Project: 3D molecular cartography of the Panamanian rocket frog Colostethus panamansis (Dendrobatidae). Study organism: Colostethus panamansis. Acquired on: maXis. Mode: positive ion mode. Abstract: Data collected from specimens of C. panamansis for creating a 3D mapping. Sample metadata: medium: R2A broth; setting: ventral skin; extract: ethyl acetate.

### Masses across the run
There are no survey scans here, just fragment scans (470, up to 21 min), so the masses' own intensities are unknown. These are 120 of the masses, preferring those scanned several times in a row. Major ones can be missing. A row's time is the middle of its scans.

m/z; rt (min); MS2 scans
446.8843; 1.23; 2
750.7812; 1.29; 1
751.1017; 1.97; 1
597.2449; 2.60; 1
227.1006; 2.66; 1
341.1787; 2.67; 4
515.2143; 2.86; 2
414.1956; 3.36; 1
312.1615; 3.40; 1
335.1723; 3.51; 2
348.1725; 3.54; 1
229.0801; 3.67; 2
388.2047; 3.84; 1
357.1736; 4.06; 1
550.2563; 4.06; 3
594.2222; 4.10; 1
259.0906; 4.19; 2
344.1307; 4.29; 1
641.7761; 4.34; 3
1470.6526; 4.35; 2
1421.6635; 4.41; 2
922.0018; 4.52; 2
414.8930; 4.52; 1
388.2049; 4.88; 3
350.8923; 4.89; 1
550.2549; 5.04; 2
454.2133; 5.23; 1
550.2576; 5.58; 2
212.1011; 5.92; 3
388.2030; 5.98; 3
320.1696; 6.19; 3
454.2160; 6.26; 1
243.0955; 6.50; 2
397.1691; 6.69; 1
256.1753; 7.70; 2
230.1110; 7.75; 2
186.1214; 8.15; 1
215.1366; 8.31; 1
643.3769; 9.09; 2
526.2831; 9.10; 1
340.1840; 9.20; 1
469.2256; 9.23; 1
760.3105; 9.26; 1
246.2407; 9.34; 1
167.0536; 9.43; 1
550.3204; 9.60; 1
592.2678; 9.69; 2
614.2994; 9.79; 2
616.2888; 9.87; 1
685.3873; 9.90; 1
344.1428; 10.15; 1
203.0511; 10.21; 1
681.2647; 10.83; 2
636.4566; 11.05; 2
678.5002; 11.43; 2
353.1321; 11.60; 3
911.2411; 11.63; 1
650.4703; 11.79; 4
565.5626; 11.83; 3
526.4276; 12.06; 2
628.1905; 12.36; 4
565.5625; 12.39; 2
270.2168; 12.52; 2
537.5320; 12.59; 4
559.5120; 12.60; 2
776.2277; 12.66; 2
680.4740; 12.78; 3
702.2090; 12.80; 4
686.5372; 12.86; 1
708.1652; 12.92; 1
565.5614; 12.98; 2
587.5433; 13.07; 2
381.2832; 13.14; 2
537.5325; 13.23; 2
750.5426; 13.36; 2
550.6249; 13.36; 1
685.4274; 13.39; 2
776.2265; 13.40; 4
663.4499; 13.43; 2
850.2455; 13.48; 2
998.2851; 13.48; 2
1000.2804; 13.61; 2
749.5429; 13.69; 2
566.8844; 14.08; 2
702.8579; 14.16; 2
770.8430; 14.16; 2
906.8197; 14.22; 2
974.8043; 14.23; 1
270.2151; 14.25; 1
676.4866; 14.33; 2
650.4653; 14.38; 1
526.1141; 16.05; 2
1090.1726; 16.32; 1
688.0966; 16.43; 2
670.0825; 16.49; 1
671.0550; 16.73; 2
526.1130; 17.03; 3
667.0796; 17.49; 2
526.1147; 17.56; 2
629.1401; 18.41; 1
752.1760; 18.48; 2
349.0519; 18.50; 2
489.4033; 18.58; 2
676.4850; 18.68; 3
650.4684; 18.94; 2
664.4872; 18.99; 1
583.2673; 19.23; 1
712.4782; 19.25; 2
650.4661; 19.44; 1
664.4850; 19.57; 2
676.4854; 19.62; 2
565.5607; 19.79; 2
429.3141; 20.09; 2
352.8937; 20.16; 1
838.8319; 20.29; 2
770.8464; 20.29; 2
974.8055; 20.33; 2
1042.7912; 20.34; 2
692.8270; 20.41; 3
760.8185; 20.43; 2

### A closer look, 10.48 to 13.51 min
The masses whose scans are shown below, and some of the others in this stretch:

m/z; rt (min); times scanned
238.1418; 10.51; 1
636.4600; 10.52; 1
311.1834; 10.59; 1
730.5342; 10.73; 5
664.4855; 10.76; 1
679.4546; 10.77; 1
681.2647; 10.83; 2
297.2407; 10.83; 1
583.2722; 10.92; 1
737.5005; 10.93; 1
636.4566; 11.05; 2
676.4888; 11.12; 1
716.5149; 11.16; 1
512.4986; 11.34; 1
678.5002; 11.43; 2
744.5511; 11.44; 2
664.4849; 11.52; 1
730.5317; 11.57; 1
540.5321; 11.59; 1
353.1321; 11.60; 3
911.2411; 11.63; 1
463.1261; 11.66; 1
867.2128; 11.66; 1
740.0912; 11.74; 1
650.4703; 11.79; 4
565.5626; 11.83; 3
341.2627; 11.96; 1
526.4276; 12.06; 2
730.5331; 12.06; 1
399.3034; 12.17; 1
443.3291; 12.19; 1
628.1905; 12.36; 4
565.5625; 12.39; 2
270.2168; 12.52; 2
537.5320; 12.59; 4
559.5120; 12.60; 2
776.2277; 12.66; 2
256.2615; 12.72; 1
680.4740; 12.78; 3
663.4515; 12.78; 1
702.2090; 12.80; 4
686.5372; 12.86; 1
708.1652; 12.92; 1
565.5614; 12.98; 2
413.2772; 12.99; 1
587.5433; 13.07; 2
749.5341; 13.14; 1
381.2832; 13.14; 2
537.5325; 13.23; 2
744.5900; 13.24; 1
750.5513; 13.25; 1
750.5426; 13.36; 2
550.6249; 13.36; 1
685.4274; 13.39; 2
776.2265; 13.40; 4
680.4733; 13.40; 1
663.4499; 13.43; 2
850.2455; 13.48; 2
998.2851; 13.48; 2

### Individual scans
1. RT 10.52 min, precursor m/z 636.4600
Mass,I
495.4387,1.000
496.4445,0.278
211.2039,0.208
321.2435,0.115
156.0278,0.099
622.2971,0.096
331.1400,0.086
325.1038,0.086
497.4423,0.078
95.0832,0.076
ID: Fragments are those of a phosphatidylethanolamine. Mass fits PE 28:0, C33H66NO8P, as [M+H]+.
Peak formulas, by exact mass: m/z 156.0278 C6H6NO4+ | m/z 211.2039 C14H27O+ | m/z 321.2435 C20H33O3+ | m/z 495.4387 C31H59O4+ (loss of C2H8NO4P)

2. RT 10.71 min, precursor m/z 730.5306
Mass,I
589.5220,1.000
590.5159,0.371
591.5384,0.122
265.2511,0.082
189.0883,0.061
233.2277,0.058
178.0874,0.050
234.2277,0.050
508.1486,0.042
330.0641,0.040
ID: Best ion formula, uncertain: C40H77NO8P+. Confidence 0.58.
Peak formulas, by exact mass: m/z 178.0874 C10H12NO2+ | m/z 233.2277 C17H29+ | m/z 265.2511 C18H33O+ | m/z 589.5220 C38H69O4+ (loss of C2H8NO4P) | m/z 590.5159 C37H68NO4+ (loss of C3H9O4P) | m/z 591.5384 C38H71O4+ (loss of C2H6NO4P)

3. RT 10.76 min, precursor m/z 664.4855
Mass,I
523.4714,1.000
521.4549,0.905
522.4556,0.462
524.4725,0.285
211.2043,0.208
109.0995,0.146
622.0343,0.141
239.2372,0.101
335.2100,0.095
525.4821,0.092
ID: The ion is C35H71NO8P+. Confidence 0.97. Likely class: Glycerophospholipids.
Peak formulas, by exact mass: m/z 109.0995 C8H13+ | m/z 211.2043 C14H27O+ | m/z 239.2372 C16H31O+ | m/z 521.4549 C33H61O4+ | m/z 523.4714 C33H63O4+ (loss of C2H8NO4P)

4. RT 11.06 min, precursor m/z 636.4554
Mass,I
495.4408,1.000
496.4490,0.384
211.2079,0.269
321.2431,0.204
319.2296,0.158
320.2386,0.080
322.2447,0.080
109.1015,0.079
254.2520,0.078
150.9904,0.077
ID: C33H67NO8P+; most likely C33H66NO8P as [M+H]+. No structure assigned. Confidence 0.84. Likely class: Glycerophospholipids.
Peak formulas, by exact mass: m/z 109.1015 C8H13+ | m/z 211.2079 C14H27O+ | m/z 321.2431 C20H33O3+ | m/z 495.4408 C31H59O4+ (loss of C2H8NO4P)

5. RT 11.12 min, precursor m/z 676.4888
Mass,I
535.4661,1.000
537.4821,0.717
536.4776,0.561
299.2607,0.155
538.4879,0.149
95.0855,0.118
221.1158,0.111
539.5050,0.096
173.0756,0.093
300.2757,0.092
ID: phosphatidylethanolamine; PE 31:1; C36H70NO8P; [M+H]+. Sum composition; the individual chains are not resolved.
Peak formulas, by exact mass: m/z 95.0855 C7H11+ | m/z 221.1158 C13H17O3+ | m/z 536.4776 C30H67NO4P+ (loss of C6H4O4) | m/z 539.5050 C34H67O4+ (loss of C2H4NO4P)

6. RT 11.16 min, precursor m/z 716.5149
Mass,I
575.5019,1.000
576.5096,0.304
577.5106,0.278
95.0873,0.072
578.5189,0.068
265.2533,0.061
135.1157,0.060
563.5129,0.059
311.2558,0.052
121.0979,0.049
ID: C39H75NO8P+; most likely C39H74NO8P as [M+H]+. No structure assigned. Confidence 0.93. Likely class: Glycerophospholipids.
Peak formulas, by exact mass: m/z 95.0873 C7H11+ | m/z 135.1157 C10H15+ | m/z 265.2533 C18H33O+ | m/z 311.2558 C19H35O3+ | m/z 563.5129 C33H72O4P+ (loss of C6H3NO4) | m/z 575.5019 C37H67O4+ (loss of C2H8NO4P) | m/z 576.5096 C33H71NO4P+ (loss of C6H4O4)

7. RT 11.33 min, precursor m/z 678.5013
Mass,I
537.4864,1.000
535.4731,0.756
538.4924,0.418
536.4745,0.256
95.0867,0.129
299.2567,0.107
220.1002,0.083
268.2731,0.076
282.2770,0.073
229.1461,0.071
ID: C36H73NO8P+; most likely C36H72NO8P as [M+H]+. No structure assigned. Confidence 0.75.
Peak formulas, by exact mass: m/z 95.0867 C7H11+ | m/z 282.2770 C18H36NO+ | m/z 299.2567 C18H35O3+ | m/z 535.4731 C34H63O4+ | m/z 537.4864 C34H65O4+ (loss of C2H8NO4P)

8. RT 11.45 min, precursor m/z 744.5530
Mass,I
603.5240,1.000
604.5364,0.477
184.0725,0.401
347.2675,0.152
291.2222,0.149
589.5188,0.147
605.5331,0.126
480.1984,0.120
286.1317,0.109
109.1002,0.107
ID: Best ion formula, uncertain: C41H79NO8P+. Confidence 0.75. Likely class: Glycerophospholipids.
Peak formulas, by exact mass: m/z 109.1002 C8H13+ | m/z 184.0725 C5H15NO4P+ | m/z 589.5188 C38H69O4+ (loss of C3H10NO4P)

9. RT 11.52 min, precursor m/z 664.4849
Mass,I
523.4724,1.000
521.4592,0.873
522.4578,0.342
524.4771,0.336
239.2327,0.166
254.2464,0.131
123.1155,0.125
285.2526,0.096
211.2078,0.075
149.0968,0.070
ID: C35H71NO8P+; most likely C35H70NO8P as [M+H]+. No structure assigned. Confidence 0.91. Likely class: Glycerophospholipids.
Peak formulas, by exact mass: m/z 123.1155 C9H15+ | m/z 149.0968 C10H13O+ | m/z 211.2078 C14H27O+ | m/z 254.2464 C16H32NO+ | m/z 521.4592 C33H61O4+ | m/z 523.4724 C33H63O4+ (loss of C2H8NO4P)

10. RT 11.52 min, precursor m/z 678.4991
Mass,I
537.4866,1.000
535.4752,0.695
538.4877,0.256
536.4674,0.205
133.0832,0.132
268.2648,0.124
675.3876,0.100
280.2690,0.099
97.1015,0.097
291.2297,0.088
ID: Best ion formula, uncertain: C36H73NO8P+. This scan alone may not settle the call. Confidence 0.68.
Peak formulas, by exact mass: m/z 97.1015 C7H13+ | m/z 268.2648 C17H34NO+ | m/z 291.2297 C19H31O2+ | m/z 535.4752 C34H63O4+ | m/z 536.4674 C33H62NO4+ | m/z 537.4866 C34H65O4+ (loss of C2H8NO4P)

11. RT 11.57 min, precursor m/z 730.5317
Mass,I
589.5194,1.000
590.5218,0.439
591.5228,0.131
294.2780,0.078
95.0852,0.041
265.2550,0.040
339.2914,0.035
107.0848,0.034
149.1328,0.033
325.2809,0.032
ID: C40H77NO8P+; most likely C40H76NO8P as [M+H]+. No structure assigned. Confidence 0.95. Likely class: Glycerophospholipids.
Peak formulas, by exact mass: m/z 95.0852 C7H11+ | m/z 265.2550 C18H33O+ | m/z 294.2780 C19H36NO+ | m/z 589.5194 C38H69O4+ (loss of C2H8NO4P)

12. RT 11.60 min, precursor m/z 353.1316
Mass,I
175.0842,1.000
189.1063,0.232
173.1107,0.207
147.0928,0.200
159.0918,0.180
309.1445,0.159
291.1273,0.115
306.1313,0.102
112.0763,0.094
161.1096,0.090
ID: Best ion formula, uncertain: C16H21N2O7+. This scan alone may not settle the call. Confidence 0.73.
Peak formulas, by exact mass: m/z 112.0763 C6H10NO+ | m/z 147.0928 C9H11N2+ | m/z 159.0918 C10H11N2+ (loss of C6H10O7) | m/z 309.1445 C15H21N2O5+ (loss of CO2)
Candidates for C16H20N2O7 [M+H]+, with the chance of each: Cc1cc2nc(C(=O)O)c(=O)n(CC(O)C(O)C(O)CO)c2cc1C: 0.27 | other: 0.73

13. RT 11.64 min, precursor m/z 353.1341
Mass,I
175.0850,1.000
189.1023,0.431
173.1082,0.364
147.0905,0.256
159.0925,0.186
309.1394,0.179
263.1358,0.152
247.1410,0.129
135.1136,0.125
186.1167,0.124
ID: C16H21N2O7+; most likely C16H20N2O7 as [M+H]+. No structure assigned. Confidence 0.75.
Peak formulas, by exact mass: m/z 135.1136 C5H15N2O2+ | m/z 147.0905 C9H11N2+ | m/z 159.0925 C10H11N2+ (loss of C6H10O7) | m/z 173.1082 C11H13N2+ (loss of C5H8O7) | m/z 175.0850 C10H11N2O+ (loss of C6H10O6) | m/z 189.1023 C11H13N2O+ (loss of C5H8O6)
Candidates for C16H20N2O7 [M+H]+, with the chance of each: Cc1cc2nc(C(=O)O)c(=O)n(CC(O)C(O)C(O)CO)c2cc1C: 0.38 | other: 0.62

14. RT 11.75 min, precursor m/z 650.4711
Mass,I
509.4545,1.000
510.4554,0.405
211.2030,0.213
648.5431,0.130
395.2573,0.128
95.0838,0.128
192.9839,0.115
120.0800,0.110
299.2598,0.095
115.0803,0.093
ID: C34H69NO8P+; most likely C34H68NO8P as [M+H]+. No structure assigned. Confidence 0.82. Likely class: Glycerophospholipids.
Peak formulas, by exact mass: m/z 95.0838 C7H11+ | m/z 120.0800 C8H10N+ | m/z 299.2598 C18H35O3+ | m/z 395.2573 C19H40O6P+ | m/z 509.4545 C32H61O4+ (loss of C2H8NO4P)

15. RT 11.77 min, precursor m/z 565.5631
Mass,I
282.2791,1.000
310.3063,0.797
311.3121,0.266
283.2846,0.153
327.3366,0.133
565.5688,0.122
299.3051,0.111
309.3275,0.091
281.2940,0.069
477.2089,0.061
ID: [M+H]+ of C36H72N2O2; a weak lead is N-[2-(hexadecanoylamino)ethyl]octadecanamide, CCCCCCCCCCCCCCCCCC(=O)NCCNC(=O)CCCCCCCCCCCCCCC or something close to it. This scan alone may not settle the call. Confidence 0.69.
Peak formulas, by exact mass: m/z 281.2940 C18H37N2+ | m/z 282.2791 C18H36NO+ | m/z 299.3051 C18H39N2O+ | m/z 309.3275 C20H41N2+ | m/z 327.3366 C20H43N2O+ | m/z 565.5688 precursor

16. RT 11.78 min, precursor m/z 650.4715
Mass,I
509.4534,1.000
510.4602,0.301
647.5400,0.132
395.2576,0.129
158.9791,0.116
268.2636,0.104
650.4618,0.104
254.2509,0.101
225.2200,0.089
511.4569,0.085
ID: C34H69NO8P+; most likely C34H68NO8P as [M+H]+. No structure assigned. Confidence 0.75. Likely class: Glycerophospholipids.
Peak formulas, by exact mass: m/z 225.2200 C15H29O+ | m/z 268.2636 C17H34NO+ | m/z 395.2576 C19H40O6P+ | m/z 509.4534 C32H61O4+ (loss of C2H8NO4P)

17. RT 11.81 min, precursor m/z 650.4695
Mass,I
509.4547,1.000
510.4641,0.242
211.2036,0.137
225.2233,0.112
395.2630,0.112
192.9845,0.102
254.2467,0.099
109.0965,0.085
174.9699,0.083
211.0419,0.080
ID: Best ion formula, uncertain: C34H69NO8P+. Confidence 0.75. Likely class: Glycerophospholipids.
Peak formulas, by exact mass: m/z 211.2036 C14H27O+ | m/z 225.2233 C15H29O+ | m/z 254.2467 C16H32NO+ | m/z 509.4547 C32H61O4+ (loss of C2H8NO4P)

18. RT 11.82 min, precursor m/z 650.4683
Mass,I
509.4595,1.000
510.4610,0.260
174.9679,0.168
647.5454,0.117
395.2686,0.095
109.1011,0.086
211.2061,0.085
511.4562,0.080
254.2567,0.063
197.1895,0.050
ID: Likely the lipid PE 29:0 (C34H68NO8P, [M+H]+). This scan alone may not settle the call. Confidence 0.70.
Peak formulas, by exact mass: m/z 109.1011 C8H13+ | m/z 197.1895 C13H25O+ | m/z 211.2061 C14H27O+ | m/z 509.4595 C32H61O4+ (loss of C2H8NO4P)

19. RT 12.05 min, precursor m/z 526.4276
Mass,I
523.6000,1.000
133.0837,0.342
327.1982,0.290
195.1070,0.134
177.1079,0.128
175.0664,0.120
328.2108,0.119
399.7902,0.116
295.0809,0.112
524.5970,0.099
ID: Best ion formula, uncertain: C27H60NO8+. The call may need more than this one scan. Much of the strong signal is not assigned to this ion.

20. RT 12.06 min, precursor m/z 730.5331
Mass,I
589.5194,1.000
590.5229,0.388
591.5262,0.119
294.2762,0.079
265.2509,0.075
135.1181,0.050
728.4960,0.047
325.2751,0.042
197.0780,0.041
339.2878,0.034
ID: C40H77NO8P+; most likely C40H76NO8P as [M+H]+. No structure assigned. Confidence 0.95. Likely class: Glycerophospholipids.
Peak formulas, by exact mass: m/z 135.1181 C10H15+ | m/z 265.2509 C18H33O+ | m/z 294.2762 C19H36NO+ | m/z 325.2751 C20H37O3+ | m/z 589.5194 C38H69O4+ (loss of C2H8NO4P)

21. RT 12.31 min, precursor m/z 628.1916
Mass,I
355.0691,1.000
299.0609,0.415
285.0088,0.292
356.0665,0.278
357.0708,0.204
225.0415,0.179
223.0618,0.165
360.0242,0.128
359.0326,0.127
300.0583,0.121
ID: Likely siloxane background ion. Confidence 0.95.

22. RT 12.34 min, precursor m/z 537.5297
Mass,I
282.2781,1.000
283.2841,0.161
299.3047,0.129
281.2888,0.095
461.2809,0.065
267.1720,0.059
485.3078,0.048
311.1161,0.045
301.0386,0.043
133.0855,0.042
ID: [M+H]+ of C34H68N2O2; a weak lead is N-[2-(hexadecanoylamino)ethyl]hexadecanamide, CCCCCCCCCCCCCCCC(=O)NCCNC(=O)CCCCCCCCCCCCCCC or something close to it. This scan alone may not settle the call. Confidence 0.57.
Peak formulas, by exact mass: m/z 282.2781 C18H36NO+ | m/z 299.3047 C18H39N2O+

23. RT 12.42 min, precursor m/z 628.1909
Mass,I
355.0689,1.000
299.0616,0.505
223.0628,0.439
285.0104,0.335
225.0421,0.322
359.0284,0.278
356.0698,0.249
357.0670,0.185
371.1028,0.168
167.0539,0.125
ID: Likely siloxane background ion. Confidence 0.95.

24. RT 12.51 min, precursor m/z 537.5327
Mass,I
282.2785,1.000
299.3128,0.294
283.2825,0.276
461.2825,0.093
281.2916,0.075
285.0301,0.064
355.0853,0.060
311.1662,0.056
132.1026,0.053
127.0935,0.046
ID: [M+H]+ of C34H68N2O2; a weak lead is N-[2-(hexadecanoylamino)ethyl]hexadecanamide, CCCCCCCCCCCCCCCC(=O)NCCNC(=O)CCCCCCCCCCCCCCC or something close to it. This scan alone may not settle the call. Confidence 0.70.
Peak formulas, by exact mass: m/z 132.1026 C6H14NO2+ | m/z 282.2785 C18H36NO+

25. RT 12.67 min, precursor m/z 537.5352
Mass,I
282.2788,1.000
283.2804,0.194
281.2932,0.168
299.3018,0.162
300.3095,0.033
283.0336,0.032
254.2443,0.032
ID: [M+H]+ of C34H68N2O2; a weak lead is N-[2-(hexadecanoylamino)ethyl]hexadecanamide, CCCCCCCCCCCCCCCC(=O)NCCNC(=O)CCCCCCCCCCCCCCC or something close to it. Confidence 0.59. Likely class: Fatty Acyls. This scan alone may not settle the call.
Peak formulas, by exact mass: m/z 281.2932 C18H37N2+ | m/z 282.2788 C18H36NO+

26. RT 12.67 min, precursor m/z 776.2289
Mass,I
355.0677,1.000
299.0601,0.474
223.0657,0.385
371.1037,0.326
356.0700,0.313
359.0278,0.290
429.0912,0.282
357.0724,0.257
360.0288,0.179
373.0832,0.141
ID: Likely siloxane background ion. Confidence 0.95.

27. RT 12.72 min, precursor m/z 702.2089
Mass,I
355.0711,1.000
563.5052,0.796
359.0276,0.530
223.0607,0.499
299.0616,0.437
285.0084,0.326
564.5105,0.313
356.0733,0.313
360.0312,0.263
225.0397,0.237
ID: Likely siloxane background ion. This scan alone may not settle the call. Confidence 0.93.

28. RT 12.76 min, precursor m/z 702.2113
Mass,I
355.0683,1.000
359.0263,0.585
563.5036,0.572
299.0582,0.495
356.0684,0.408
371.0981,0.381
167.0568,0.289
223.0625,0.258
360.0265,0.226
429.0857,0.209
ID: Likely siloxane background ion. This scan alone may not settle the call. Confidence 0.93.

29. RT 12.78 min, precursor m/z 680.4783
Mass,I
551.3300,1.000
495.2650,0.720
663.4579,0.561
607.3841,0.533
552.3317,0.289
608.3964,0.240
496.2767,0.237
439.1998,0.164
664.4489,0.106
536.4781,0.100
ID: Likely Tris(2,4-di-tert-butylphenyl)phosphate, CC(C)(C)c1ccc(OP(=O)(Oc2ccc(C(C)(C)C)cc2C(C)(C)C)Oc2ccc(C(C)(C)C)cc2C(C)(C)C)c(C(C)(C)C)c1 (C42H63O4P, [M+NH4]+). Confidence 0.78. Likely class: Organic phosphoric acids and derivatives.
Peak formulas, by exact mass: m/z 439.1998 C26H32O4P+ | m/z 495.2650 C30H40O4P+ (loss of C12H27N) | m/z 536.4781 C37H62NO+ (loss of C5H5O3P) | m/z 551.3300 C34H48O4P+ (loss of C8H19N) | m/z 607.3841 C38H56O4P+ (loss of C4H11N) | m/z 663.4579 C42H64O4P+ (loss of NH3) | m/z 664.4489 C41H63NO4P+ (loss of CH4)
Candidates for C42H63O4P [M+NH4]+, with the chance of each: Tris(2,4-di-tert-butylphenyl)phosphate, CC(C)(C)c1ccc(OP(=O)(Oc2ccc(C(C)(C)C)cc2C(C)(C)C)Oc2ccc(C(C)(C)C)cc2C(C)(C)C)c(C(C)(C)C)c1: 0.78 | other: 0.22

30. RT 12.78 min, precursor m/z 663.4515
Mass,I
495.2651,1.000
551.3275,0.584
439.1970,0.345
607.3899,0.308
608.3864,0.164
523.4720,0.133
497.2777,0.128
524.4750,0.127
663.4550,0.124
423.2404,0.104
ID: Appears at about the same time as scan 29, and together they fit one molecule, C42H63O4P, as [M+NH4]+ there and [M+H]+ here. [M+H]+ of C42H63O4P; a weak lead is Tris(2,4-di-tert-butylphenyl)phosphate, CC(C)(C)c1ccc(OP(=O)(Oc2ccc(C(C)(C)C)cc2C(C)(C)C)Oc2ccc(C(C)(C)C)cc2C(C)(C)C)c(C(C)(C)C)c1 or something close to it. Confidence 0.58.
Peak formulas, by exact mass: m/z 495.2651 C30H40O4P+ (loss of C12H24) | m/z 497.2777 C30H42O4P+ (loss of C12H22) | m/z 551.3275 C34H48O4P+ (loss of C8H16) | m/z 607.3899 C38H56O4P+ (loss of C4H8) | m/z 663.4550 precursor
Candidates for C42H63O4P [M+H]+, with the chance of each: Tris(2,4-di-tert-butylphenyl)phosphate, CC(C)(C)c1ccc(OP(=O)(Oc2ccc(C(C)(C)C)cc2C(C)(C)C)Oc2ccc(C(C)(C)C)cc2C(C)(C)C)c(C(C)(C)C)c1: 0.43 | tris(2,6-ditert-butylphenyl) phosphate, CC(C)(C)c1cccc(C(C)(C)C)c1OP(=O)(Oc1c(C(C)(C)C)cccc1C(C)(C)C)Oc1c(C(C)(C)C)cccc1C(C)(C)C: 0.05 | tris(2,5-ditert-butylphenyl) phosphate, CC(C)(C)c1ccc(C(C)(C)C)c(OP(=O)(Oc2cc(C(C)(C)C)ccc2C(C)(C)C)Oc2cc(C(C)(C)C)ccc2C(C)(C)C)c1: 0.04 | other: 0.48

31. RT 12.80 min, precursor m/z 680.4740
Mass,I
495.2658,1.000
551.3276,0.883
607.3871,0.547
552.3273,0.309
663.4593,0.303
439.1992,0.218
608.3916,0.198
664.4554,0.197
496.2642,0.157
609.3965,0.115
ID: Best ion formula, uncertain: C42H67NO4P+. Confidence 0.86. Likely class: Organic phosphoric acids and derivatives.
Peak formulas, by exact mass: m/z 439.1992 C26H32O4P+ | m/z 495.2658 C30H40O4P+ (loss of C12H27N) | m/z 496.2642 C29H39NO4P+ (loss of C13H28) | m/z 551.3276 C34H48O4P+ (loss of C8H19N) | m/z 552.3273 C33H47NO4P+ (loss of C9H20) | m/z 607.3871 C38H56O4P+ (loss of C4H11N) | m/z 663.4593 C42H64O4P+ (loss of NH3) | m/z 664.4554 C41H63NO4P+ (loss of CH4)

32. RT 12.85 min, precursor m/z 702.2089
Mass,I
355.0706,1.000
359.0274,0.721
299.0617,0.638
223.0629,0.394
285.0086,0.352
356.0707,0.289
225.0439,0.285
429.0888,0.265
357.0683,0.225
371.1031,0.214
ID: Likely siloxane background ion. Confidence 0.95.

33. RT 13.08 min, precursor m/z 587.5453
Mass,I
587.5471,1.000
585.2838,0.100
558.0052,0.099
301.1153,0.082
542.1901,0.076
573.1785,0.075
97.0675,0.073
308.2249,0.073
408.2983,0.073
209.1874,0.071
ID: Best ion formula, uncertain: C36H72N2NaO2+. This ion alone may not settle the call.

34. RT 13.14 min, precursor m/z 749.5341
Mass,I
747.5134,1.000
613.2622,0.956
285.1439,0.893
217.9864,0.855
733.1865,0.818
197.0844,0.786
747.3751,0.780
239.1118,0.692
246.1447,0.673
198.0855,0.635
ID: Best ion formula, uncertain: C38H78NaO12+. This ion alone may not settle the call.

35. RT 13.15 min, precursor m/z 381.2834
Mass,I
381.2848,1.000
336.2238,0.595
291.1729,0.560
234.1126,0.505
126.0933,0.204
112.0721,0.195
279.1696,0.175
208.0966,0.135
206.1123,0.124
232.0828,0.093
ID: Best ion formula, uncertain: C20H37N4O3+. This scan alone may not settle the call. Much of the strong signal is not assigned to this ion.

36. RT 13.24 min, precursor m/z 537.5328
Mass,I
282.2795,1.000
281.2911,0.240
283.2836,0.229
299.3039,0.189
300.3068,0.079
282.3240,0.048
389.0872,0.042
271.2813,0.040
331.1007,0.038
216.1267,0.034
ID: [M+H]+ of C34H68N2O2; a weak lead is N-[2-(hexadecanoylamino)ethyl]hexadecanamide, CCCCCCCCCCCCCCCC(=O)NCCNC(=O)CCCCCCCCCCCCCCC or something close to it. This scan alone may not settle the call. Confidence 0.70.
Peak formulas, by exact mass: m/z 282.2795 C18H36NO+ | m/z 299.3039 C18H39N2O+

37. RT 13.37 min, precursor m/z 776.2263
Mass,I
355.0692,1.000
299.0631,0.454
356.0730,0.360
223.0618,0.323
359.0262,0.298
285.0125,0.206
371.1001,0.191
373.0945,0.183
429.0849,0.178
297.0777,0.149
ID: Likely siloxane background ion. Confidence 0.95.

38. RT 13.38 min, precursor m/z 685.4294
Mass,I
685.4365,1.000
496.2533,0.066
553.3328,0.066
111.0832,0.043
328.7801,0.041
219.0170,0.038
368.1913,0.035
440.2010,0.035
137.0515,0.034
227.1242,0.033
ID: Best ion formula, uncertain: C42H63NaO4P+. This ion alone may not settle the call.

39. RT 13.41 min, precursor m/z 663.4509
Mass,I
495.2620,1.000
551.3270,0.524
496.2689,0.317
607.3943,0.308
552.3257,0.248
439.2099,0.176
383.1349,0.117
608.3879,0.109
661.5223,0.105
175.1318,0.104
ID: C42H64O4P+; most likely C42H63O4P as [M+H]+. No structure assigned. This scan alone may not settle the call. Confidence 0.84.
Peak formulas, by exact mass: m/z 495.2620 C30H40O4P+ (loss of C12H24) | m/z 551.3270 C34H48O4P+ (loss of C8H16) | m/z 607.3943 C38H56O4P+ (loss of C4H8)
Candidates for C42H63O4P [M+H]+, with the chance of each: Tris(2,4-di-tert-butylphenyl)phosphate, CC(C)(C)c1ccc(OP(=O)(Oc2ccc(C(C)(C)C)cc2C(C)(C)C)Oc2ccc(C(C)(C)C)cc2C(C)(C)C)c(C(C)(C)C)c1: 0.35 | tris(2,6-ditert-butylphenyl) phosphate, CC(C)(C)c1cccc(C(C)(C)C)c1OP(=O)(Oc1c(C(C)(C)C)cccc1C(C)(C)C)Oc1c(C(C)(C)C)cccc1C(C)(C)C: 0.06 | tris(2,3-ditert-butylphenyl) phosphate, CC(C)(C)c1cccc(OP(=O)(Oc2cccc(C(C)(C)C)c2C(C)(C)C)Oc2cccc(C(C)(C)C)c2C(C)(C)C)c1C(C)(C)C: 0.05 | tris(2,5-ditert-butylphenyl) phosphate, CC(C)(C)c1ccc(C(C)(C)C)c(OP(=O)(Oc2cc(C(C)(C)C)ccc2C(C)(C)C)Oc2cc(C(C)(C)C)ccc2C(C)(C)C)c1: 0.03 | other: 0.51

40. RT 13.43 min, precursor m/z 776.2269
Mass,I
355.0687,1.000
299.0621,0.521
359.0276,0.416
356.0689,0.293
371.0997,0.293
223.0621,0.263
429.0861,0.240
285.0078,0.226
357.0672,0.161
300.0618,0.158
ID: Likely siloxane background ion. Confidence 0.95.

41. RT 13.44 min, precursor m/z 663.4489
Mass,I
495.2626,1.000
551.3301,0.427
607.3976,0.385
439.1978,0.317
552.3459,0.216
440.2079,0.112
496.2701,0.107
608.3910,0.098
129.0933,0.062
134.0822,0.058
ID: The ion is C42H64O4P+. Confidence 0.93. Likely class: Organic phosphoric acids and derivatives.
Peak formulas, by exact mass: m/z 495.2626 C30H40O4P+ (loss of C12H24) | m/z 551.3301 C34H48O4P+ (loss of C8H16) | m/z 607.3976 C38H56O4P+ (loss of C4H8)

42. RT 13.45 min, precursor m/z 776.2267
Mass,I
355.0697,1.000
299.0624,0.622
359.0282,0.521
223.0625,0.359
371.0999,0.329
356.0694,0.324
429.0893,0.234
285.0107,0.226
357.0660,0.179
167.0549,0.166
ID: Likely siloxane background ion. Confidence 0.95.

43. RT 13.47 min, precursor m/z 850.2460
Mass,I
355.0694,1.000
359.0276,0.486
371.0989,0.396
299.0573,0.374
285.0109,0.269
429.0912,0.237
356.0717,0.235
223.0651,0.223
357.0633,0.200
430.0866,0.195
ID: Likely siloxane background ion. Confidence 0.95.

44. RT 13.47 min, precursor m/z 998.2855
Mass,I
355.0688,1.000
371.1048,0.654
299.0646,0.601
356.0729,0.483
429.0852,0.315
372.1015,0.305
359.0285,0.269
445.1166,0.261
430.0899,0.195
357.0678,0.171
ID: Likely siloxane background ion. Confidence 0.95.

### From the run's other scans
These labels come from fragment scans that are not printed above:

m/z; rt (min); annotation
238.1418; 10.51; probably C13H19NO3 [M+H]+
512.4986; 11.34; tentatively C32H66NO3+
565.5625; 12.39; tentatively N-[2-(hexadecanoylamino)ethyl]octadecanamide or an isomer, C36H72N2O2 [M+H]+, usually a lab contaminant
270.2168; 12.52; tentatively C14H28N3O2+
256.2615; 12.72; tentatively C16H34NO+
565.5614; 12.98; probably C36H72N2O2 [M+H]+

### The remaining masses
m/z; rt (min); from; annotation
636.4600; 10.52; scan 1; PE 28:0, C33H66NO8P [M+H]+
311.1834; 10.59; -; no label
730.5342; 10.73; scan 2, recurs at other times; tentatively C40H77NO8P+ (perhaps background, or a peak's tail)
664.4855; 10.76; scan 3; C35H71NO8P+
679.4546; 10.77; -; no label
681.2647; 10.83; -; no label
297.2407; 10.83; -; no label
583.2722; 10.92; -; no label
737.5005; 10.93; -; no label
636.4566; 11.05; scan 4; probably C33H66NO8P [M+H]+
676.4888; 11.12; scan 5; PE 31:1, C36H70NO8P [M+H]+
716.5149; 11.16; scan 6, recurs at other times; probably C39H74NO8P [M+H]+ (perhaps background, or a peak's tail)
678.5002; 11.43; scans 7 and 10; probably C36H72NO8P [M+H]+
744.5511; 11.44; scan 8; tentatively C41H79NO8P+
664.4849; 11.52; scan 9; probably C35H70NO8P [M+H]+
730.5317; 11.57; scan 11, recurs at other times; probably C40H76NO8P [M+H]+ (perhaps background, or a peak's tail)
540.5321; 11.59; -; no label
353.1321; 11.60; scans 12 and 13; probably C16H20N2O7 [M+H]+
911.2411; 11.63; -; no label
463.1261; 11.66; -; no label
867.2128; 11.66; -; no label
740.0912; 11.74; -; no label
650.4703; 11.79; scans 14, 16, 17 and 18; likely PE 29:0, C34H68NO8P [M+H]+
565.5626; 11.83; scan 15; tentatively N-[2-(hexadecanoylamino)ethyl]octadecanamide or an isomer, C36H72N2O2 [M+H]+, usually a lab contaminant
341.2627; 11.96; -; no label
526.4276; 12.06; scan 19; tentatively C27H60NO8+ (the spectrum may be mixed)
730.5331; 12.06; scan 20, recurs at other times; probably C40H76NO8P [M+H]+ (perhaps background, or a peak's tail)
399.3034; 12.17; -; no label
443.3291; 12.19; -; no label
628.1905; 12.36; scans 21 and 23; probably a siloxane background ion
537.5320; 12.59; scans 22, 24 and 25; tentatively N-[2-(hexadecanoylamino)ethyl]hexadecanamide or an isomer, C34H68N2O2 [M+H]+, usually a lab contaminant
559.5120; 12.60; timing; probably [M+Na]+ of the molecule that gives 537.5320 (tentatively N-[2-(hexadecanoylamino)ethyl]hexadecanamide or an isomer), usually a lab contaminant
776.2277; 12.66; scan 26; probably a siloxane background ion
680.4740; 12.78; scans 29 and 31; likely Tris(2,4-di-tert-butylphenyl)phosphate, C42H63O4P [M+NH4]+, usually a lab contaminant
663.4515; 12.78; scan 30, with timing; probably [M+H]+ of the molecule that gives 680.4740 (likely Tris(2,4-di-tert-butylphenyl)phosphate), usually a lab contaminant
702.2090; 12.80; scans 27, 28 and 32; probably a siloxane background ion
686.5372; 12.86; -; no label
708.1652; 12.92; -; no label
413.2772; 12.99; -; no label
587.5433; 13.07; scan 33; tentatively C36H72N2NaO2+
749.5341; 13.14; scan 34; tentatively C38H78NaO12+
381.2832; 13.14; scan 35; tentatively C20H37N4O3+ (the spectrum may be mixed)
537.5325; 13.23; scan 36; tentatively N-[2-(hexadecanoylamino)ethyl]hexadecanamide or an isomer, C34H68N2O2 [M+H]+, usually a lab contaminant
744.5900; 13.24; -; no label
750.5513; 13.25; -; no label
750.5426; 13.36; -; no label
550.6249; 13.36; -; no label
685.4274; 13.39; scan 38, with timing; probably [M+Na]+ of the molecule that gives 663.4499 (C42H63O4P)
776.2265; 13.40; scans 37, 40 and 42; probably a siloxane background ion
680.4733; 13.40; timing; probably [M+NH4]+ of the molecule that gives 663.4499 (C42H63O4P)
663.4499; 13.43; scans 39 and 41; probably C42H63O4P [M+H]+
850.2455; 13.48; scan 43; probably a siloxane background ion
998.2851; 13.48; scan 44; probably a siloxane background ion

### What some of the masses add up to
- At 12.59 min, 2 masses probably come from one molecule, tentatively N-[2-(hexadecanoylamino)ethyl]hexadecanamide or an isomer (C34H68N2O2), usually a lab contaminant: 537.5320 [M+H]+ and 559.5120 [M+Na]+.
- At 12.78 min, 2 masses probably come from one molecule, likely Tris(2,4-di-tert-butylphenyl)phosphate (C42H63O4P), usually a lab contaminant: 680.4740 [M+NH4]+ and 663.4515 [M+H]+.
- At 13.43 min, 3 masses probably come from one molecule, C42H63O4P: 663.4499 [M+H]+, 685.4274 [M+Na]+ and 680.4733 [M+NH4]+.